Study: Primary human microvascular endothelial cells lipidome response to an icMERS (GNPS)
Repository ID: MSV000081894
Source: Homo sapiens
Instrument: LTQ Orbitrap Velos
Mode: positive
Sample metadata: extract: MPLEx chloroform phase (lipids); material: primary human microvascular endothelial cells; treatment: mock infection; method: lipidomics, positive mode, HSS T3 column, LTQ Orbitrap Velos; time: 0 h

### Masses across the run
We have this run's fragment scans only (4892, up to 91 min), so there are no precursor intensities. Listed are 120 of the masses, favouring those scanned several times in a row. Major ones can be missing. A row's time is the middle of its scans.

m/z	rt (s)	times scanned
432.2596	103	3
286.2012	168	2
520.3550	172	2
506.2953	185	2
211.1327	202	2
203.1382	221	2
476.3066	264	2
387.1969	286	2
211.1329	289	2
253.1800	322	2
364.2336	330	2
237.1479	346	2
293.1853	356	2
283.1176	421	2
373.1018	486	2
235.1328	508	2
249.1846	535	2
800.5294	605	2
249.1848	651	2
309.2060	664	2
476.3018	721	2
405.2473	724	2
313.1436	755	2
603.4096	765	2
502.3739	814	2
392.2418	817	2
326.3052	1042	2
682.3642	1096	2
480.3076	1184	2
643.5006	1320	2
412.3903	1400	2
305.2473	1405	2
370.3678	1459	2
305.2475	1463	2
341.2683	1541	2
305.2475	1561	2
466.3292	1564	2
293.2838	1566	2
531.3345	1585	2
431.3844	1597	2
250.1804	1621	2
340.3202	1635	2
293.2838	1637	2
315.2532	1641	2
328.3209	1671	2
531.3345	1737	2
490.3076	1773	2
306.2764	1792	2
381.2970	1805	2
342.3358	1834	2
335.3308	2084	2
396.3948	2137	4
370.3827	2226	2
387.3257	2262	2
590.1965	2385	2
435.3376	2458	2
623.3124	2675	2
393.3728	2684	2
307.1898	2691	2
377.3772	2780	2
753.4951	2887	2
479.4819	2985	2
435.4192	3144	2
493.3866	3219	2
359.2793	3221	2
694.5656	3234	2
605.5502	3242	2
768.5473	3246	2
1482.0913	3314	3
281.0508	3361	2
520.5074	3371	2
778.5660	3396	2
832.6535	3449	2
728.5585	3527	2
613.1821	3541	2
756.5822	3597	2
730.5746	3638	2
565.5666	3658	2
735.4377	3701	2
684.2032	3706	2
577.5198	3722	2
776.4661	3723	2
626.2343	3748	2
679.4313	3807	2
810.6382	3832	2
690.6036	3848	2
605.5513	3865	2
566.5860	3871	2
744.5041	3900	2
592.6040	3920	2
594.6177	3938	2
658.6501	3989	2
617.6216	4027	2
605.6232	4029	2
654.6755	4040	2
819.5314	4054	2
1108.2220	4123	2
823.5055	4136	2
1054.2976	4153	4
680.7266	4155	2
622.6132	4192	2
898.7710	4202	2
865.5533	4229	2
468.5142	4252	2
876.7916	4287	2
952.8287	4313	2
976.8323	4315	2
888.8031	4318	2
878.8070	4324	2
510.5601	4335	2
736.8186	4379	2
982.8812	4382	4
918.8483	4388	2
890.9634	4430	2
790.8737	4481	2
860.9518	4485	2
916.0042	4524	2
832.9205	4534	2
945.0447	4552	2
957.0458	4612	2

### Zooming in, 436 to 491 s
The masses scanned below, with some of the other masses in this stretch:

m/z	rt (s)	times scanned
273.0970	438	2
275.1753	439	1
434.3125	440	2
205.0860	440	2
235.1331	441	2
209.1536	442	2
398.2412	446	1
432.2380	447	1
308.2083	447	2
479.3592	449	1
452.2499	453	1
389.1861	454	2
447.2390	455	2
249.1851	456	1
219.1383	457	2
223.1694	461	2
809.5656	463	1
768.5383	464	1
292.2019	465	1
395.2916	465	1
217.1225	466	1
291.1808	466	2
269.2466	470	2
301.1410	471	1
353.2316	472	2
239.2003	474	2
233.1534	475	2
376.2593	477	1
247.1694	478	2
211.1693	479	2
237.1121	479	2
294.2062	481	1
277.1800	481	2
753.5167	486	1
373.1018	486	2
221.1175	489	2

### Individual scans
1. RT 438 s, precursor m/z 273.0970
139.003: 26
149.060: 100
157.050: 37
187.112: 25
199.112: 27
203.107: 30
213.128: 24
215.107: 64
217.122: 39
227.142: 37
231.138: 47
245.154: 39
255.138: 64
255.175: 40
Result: Fragments with one fitting formula: 157.050 C7H9O4+.

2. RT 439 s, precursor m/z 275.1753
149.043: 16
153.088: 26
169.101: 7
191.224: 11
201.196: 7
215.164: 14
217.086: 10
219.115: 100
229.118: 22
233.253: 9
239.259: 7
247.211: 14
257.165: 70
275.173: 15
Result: Ion formula probably C16H23N2O2+.

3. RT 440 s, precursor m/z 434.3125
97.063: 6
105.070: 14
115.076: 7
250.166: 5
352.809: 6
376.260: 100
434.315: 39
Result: Fragments with one fitting formula: 115.076 C6H11O2+, 105.070 C8H9+.

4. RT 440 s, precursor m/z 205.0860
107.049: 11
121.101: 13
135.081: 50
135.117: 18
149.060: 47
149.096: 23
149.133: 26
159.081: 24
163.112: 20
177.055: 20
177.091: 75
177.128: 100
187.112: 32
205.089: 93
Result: Ion formula probably C12H13O3+. (p = 0.71).
Fragment ions: 205.089: C12H13O3+ precursor | 177.091: C11H13O2+ (CO lost) | 177.055: C10H9O3+ (C2H4 lost) | 159.081: C11H11O+ (CH2O2 lost) | 149.096: C10H13O+ (C2O2 lost) | 149.060: C9H9O2+ (C3H4O lost) | 135.081: C9H11O+ (C3H2O2 lost) | 121.101: C9H13+ (C3O3 lost) | 107.049: C7H7O+ (C5H6O2 lost)

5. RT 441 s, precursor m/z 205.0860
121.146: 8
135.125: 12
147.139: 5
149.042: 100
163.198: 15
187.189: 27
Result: Ion formula probably C12H13O3+. A better scan would help confirm this. Much of the strong signal is not assigned to this ion.

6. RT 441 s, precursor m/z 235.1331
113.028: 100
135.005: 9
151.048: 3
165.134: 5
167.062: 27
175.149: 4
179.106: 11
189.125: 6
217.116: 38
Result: The ion is C14H19O3+. A better scan would help confirm this. Much of the strong signal is not assigned to this ion.

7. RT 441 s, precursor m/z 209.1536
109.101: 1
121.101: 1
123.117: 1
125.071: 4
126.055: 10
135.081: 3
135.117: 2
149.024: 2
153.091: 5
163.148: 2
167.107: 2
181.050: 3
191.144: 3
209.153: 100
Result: Ion C13H21O2+, likely [M+H]+ of C13H20O2; structure open.

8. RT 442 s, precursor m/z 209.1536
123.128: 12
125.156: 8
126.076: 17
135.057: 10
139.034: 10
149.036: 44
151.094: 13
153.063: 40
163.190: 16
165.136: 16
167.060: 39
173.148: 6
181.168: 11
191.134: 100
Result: The ion is C13H21O2+. A better scan would help confirm this. Much of the strong signal is not assigned to this ion.

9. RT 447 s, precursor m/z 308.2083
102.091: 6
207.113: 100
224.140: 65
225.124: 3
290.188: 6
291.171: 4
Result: Fragments with one fitting formula: 102.091 C5H12NO+.

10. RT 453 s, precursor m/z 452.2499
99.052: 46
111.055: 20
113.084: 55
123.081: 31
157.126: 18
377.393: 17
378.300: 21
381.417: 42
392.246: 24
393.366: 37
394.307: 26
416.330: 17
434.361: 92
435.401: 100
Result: Fragments with one fitting formula: 123.081 C8H11O+, 111.055 C5H7N2O+.

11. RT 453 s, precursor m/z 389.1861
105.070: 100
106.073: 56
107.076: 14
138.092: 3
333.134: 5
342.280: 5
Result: Fragments with one fitting formula: 105.070 C8H9+. Candidate ion formulas, none certain: C24H25N2O3+ 0.71. If right, neutral C24H24N2O3, [M+H]+.

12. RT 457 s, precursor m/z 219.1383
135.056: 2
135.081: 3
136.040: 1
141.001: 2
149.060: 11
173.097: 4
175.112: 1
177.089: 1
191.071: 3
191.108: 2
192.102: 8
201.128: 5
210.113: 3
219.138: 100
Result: Ion C14H19O2+, likely [M+H]+ of C14H18O2; structure open. (p = 0.86).
Fragment ions: 219.138: C14H19O2+ precursor | 201.128: C14H17O+ (H2O lost) | 191.108: C12H15O2+ (C2H4 lost) | 175.112: C12H15O+ (C2H4O lost) | 173.097: C12H13O+ (C2H6O lost) | 149.060: C9H9O2+ (C5H10 lost) | 135.081: C9H11O+ (C5H8O lost)

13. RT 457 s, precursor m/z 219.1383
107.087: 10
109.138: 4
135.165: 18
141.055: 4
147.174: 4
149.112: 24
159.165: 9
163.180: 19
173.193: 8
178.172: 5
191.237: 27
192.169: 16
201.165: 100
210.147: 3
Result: The ion is C14H19O2+. A better scan would help confirm this. Much of the strong signal is not assigned to this ion.

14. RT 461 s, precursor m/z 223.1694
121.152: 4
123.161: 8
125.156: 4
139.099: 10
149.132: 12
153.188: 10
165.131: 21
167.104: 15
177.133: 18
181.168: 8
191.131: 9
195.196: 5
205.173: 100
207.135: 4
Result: The ion is C14H23O2+. A better scan would help confirm this. Much of the strong signal is not assigned to this ion.

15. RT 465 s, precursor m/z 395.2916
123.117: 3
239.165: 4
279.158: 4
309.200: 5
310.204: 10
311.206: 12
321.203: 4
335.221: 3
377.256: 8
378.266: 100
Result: Losses from the precursor: NH3 to 378.266. Candidate ion formulas, none certain: C22H39N2O4+ 0.73. If right, neutral C22H38N2O4, [M+H]+.

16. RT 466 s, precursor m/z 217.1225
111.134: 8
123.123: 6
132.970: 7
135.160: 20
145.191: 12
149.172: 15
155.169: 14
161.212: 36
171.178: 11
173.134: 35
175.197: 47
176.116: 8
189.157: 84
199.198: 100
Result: The ion is C14H17O2+. A better scan would help confirm this. Much of the strong signal is not assigned to this ion.

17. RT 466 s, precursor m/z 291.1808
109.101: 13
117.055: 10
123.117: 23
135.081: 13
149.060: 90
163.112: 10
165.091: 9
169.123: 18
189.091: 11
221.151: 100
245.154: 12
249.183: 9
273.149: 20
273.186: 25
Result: Fragments with one fitting formula: 169.123 C10H17O2+, 123.117 C9H15+, 117.055 C5H9O3+, 109.101 C8H13+.

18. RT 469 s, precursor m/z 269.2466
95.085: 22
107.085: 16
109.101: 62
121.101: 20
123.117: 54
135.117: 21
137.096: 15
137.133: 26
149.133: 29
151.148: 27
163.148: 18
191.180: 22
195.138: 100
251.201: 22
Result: Ion C17H33O2+, likely [M+H]+ of C17H32O2; structure open. (p = 0.81).
Fragment ions: 191.180: C14H23+ | 151.148: C11H19+ | 137.133: C10H17+ | 137.096: C9H13O+ | 135.117: C10H15+ | 123.117: C9H15+ | 121.101: C9H13+ | 109.101: C8H13+ | 107.085: C8H11+ | 95.085: C7H11+

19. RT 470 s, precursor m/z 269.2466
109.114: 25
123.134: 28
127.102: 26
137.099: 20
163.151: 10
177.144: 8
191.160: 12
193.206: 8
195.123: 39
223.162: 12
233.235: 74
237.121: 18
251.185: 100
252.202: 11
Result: The ion is C17H33O2+. A better scan would help confirm this. Much of the strong signal is not assigned to this ion.

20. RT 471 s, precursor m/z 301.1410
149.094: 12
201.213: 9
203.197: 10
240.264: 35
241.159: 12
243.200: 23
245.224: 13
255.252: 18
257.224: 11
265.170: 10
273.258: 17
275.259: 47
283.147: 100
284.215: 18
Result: The ion is C16H22NaO4+. This ion alone may not settle the call. Much of the strong signal is not assigned to this ion.

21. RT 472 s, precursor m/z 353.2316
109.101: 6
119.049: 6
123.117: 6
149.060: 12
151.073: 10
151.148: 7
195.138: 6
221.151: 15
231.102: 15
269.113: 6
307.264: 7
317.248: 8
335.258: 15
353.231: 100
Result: Fragments with one fitting formula: 151.148 C11H19+, 123.117 C9H15+, 109.101 C8H13+.

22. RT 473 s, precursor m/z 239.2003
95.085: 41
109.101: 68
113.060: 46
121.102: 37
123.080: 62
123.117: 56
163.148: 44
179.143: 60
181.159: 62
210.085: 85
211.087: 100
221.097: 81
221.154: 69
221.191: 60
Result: Ion C15H27O2+, likely [M+H]+ of C15H26O2; structure open. (p = 0.94).
Fragment ions: 221.191: C15H25O+ (H2O lost) | 181.159: C12H21O+ (C3H6O lost) | 179.143: C12H19O+ (C3H8O lost) | 163.148: C12H19+ (C3H8O2 lost) | 123.117: C9H15+ | 123.080: C8H11O+ | 121.102: C9H13+ | 113.060: C6H9O2+ | 109.101: C8H13+ | 95.085: C7H11+

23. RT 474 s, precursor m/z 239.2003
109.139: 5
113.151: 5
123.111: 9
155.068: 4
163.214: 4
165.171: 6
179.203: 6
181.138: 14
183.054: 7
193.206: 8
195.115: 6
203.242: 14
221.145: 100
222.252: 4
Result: The ion is C15H27O2+. A better scan would help confirm this. Much of the strong signal is not assigned to this ion.

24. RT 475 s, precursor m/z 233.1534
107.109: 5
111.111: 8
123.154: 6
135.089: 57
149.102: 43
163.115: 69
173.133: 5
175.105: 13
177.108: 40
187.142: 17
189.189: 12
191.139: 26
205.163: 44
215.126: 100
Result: The ion is C15H21O2+. A better scan would help confirm this. Much of the strong signal is not assigned to this ion.

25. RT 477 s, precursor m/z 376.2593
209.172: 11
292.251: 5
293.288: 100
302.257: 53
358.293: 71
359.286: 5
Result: Ion formula probably C21H34N3O3+. This ion alone may not settle the call.

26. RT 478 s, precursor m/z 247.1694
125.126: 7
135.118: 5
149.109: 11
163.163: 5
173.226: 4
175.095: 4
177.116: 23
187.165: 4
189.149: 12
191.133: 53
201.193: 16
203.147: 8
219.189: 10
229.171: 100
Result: The ion is C16H23O2+. A better scan would help confirm this. Much of the strong signal is not assigned to this ion.

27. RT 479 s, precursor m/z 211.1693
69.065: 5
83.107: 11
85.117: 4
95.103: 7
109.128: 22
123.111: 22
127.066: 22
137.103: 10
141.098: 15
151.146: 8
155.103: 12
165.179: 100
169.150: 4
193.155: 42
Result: The ion is C13H23O2+. A better scan would help confirm this. Much of the strong signal is not assigned to this ion.

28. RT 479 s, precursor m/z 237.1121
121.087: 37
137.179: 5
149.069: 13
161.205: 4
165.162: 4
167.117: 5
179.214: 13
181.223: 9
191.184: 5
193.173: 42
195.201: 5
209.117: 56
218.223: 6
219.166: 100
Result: The ion is C13H17O4+. A better scan would help confirm this. Much of the strong signal is not assigned to this ion.

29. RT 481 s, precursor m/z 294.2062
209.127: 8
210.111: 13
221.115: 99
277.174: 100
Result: Ion formula probably C17H28NO3+.

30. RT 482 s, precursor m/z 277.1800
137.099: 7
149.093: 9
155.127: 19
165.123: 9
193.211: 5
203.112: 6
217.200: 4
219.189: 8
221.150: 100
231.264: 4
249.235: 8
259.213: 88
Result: The ion is C17H25O3+. A better scan would help confirm this. Much of the strong signal is not assigned to this ion.

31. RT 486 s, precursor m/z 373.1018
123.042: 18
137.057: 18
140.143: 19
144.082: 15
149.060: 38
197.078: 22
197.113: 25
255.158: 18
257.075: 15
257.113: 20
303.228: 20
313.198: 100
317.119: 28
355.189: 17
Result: Fragments with one fitting formula: 144.082 C10H10N+, 140.143 C9H18N+.

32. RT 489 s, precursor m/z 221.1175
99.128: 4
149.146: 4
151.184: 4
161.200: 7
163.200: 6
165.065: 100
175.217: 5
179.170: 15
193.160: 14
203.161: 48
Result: The ion is C13H17O3+. A better scan would help confirm this. Much of the strong signal is not assigned to this ion.

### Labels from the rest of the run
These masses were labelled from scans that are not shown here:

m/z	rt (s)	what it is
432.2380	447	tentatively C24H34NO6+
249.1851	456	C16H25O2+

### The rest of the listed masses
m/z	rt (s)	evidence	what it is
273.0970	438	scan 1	no label
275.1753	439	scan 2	tentatively C16H23N2O2+
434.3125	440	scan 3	no label
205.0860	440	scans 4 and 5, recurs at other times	tentatively C12H13O3+ (perhaps background, or a peak's tail)
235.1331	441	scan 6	probably C14H19O3+ (the spectrum may be mixed)
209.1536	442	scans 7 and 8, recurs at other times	probably C13H20O2 [M+H]+ (perhaps background, or a peak's tail)
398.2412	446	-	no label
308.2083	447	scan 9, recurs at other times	no label (perhaps background, or a peak's tail)
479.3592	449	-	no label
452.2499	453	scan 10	no label
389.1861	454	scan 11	no label
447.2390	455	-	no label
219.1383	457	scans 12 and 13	probably C14H18O2 [M+H]+
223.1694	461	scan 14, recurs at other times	probably C14H23O2+ (the spectrum may be mixed) (perhaps background, or a peak's tail)
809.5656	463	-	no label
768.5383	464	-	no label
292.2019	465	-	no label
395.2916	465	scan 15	no label
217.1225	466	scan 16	probably C14H17O2+ (the spectrum may be mixed)
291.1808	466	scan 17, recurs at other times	no label (perhaps background, or a peak's tail)
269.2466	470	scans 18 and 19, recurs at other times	probably C17H32O2 [M+H]+ (perhaps background, or a peak's tail)
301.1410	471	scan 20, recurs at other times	probably C16H22NaO4+ (the spectrum may be mixed) (perhaps background, or a peak's tail)
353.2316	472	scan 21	no label
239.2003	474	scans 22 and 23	probably C15H26O2 [M+H]+
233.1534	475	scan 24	probably C15H21O2+ (the spectrum may be mixed)
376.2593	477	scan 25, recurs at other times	tentatively C21H34N3O3+ (perhaps background, or a peak's tail)
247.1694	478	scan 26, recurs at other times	probably C16H23O2+ (the spectrum may be mixed) (perhaps background, or a peak's tail)
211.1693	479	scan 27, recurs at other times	probably C13H23O2+ (the spectrum may be mixed) (perhaps background, or a peak's tail)
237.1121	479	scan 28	probably C13H17O4+ (the spectrum may be mixed)
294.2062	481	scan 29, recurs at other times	tentatively C17H28NO3+ (perhaps background, or a peak's tail)
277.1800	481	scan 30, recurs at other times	probably C17H25O3+ (the spectrum may be mixed) (perhaps background, or a peak's tail)
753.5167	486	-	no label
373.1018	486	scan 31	no label
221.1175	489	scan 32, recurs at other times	probably C13H17O3+ (the spectrum may be mixed) (perhaps background, or a peak's tail)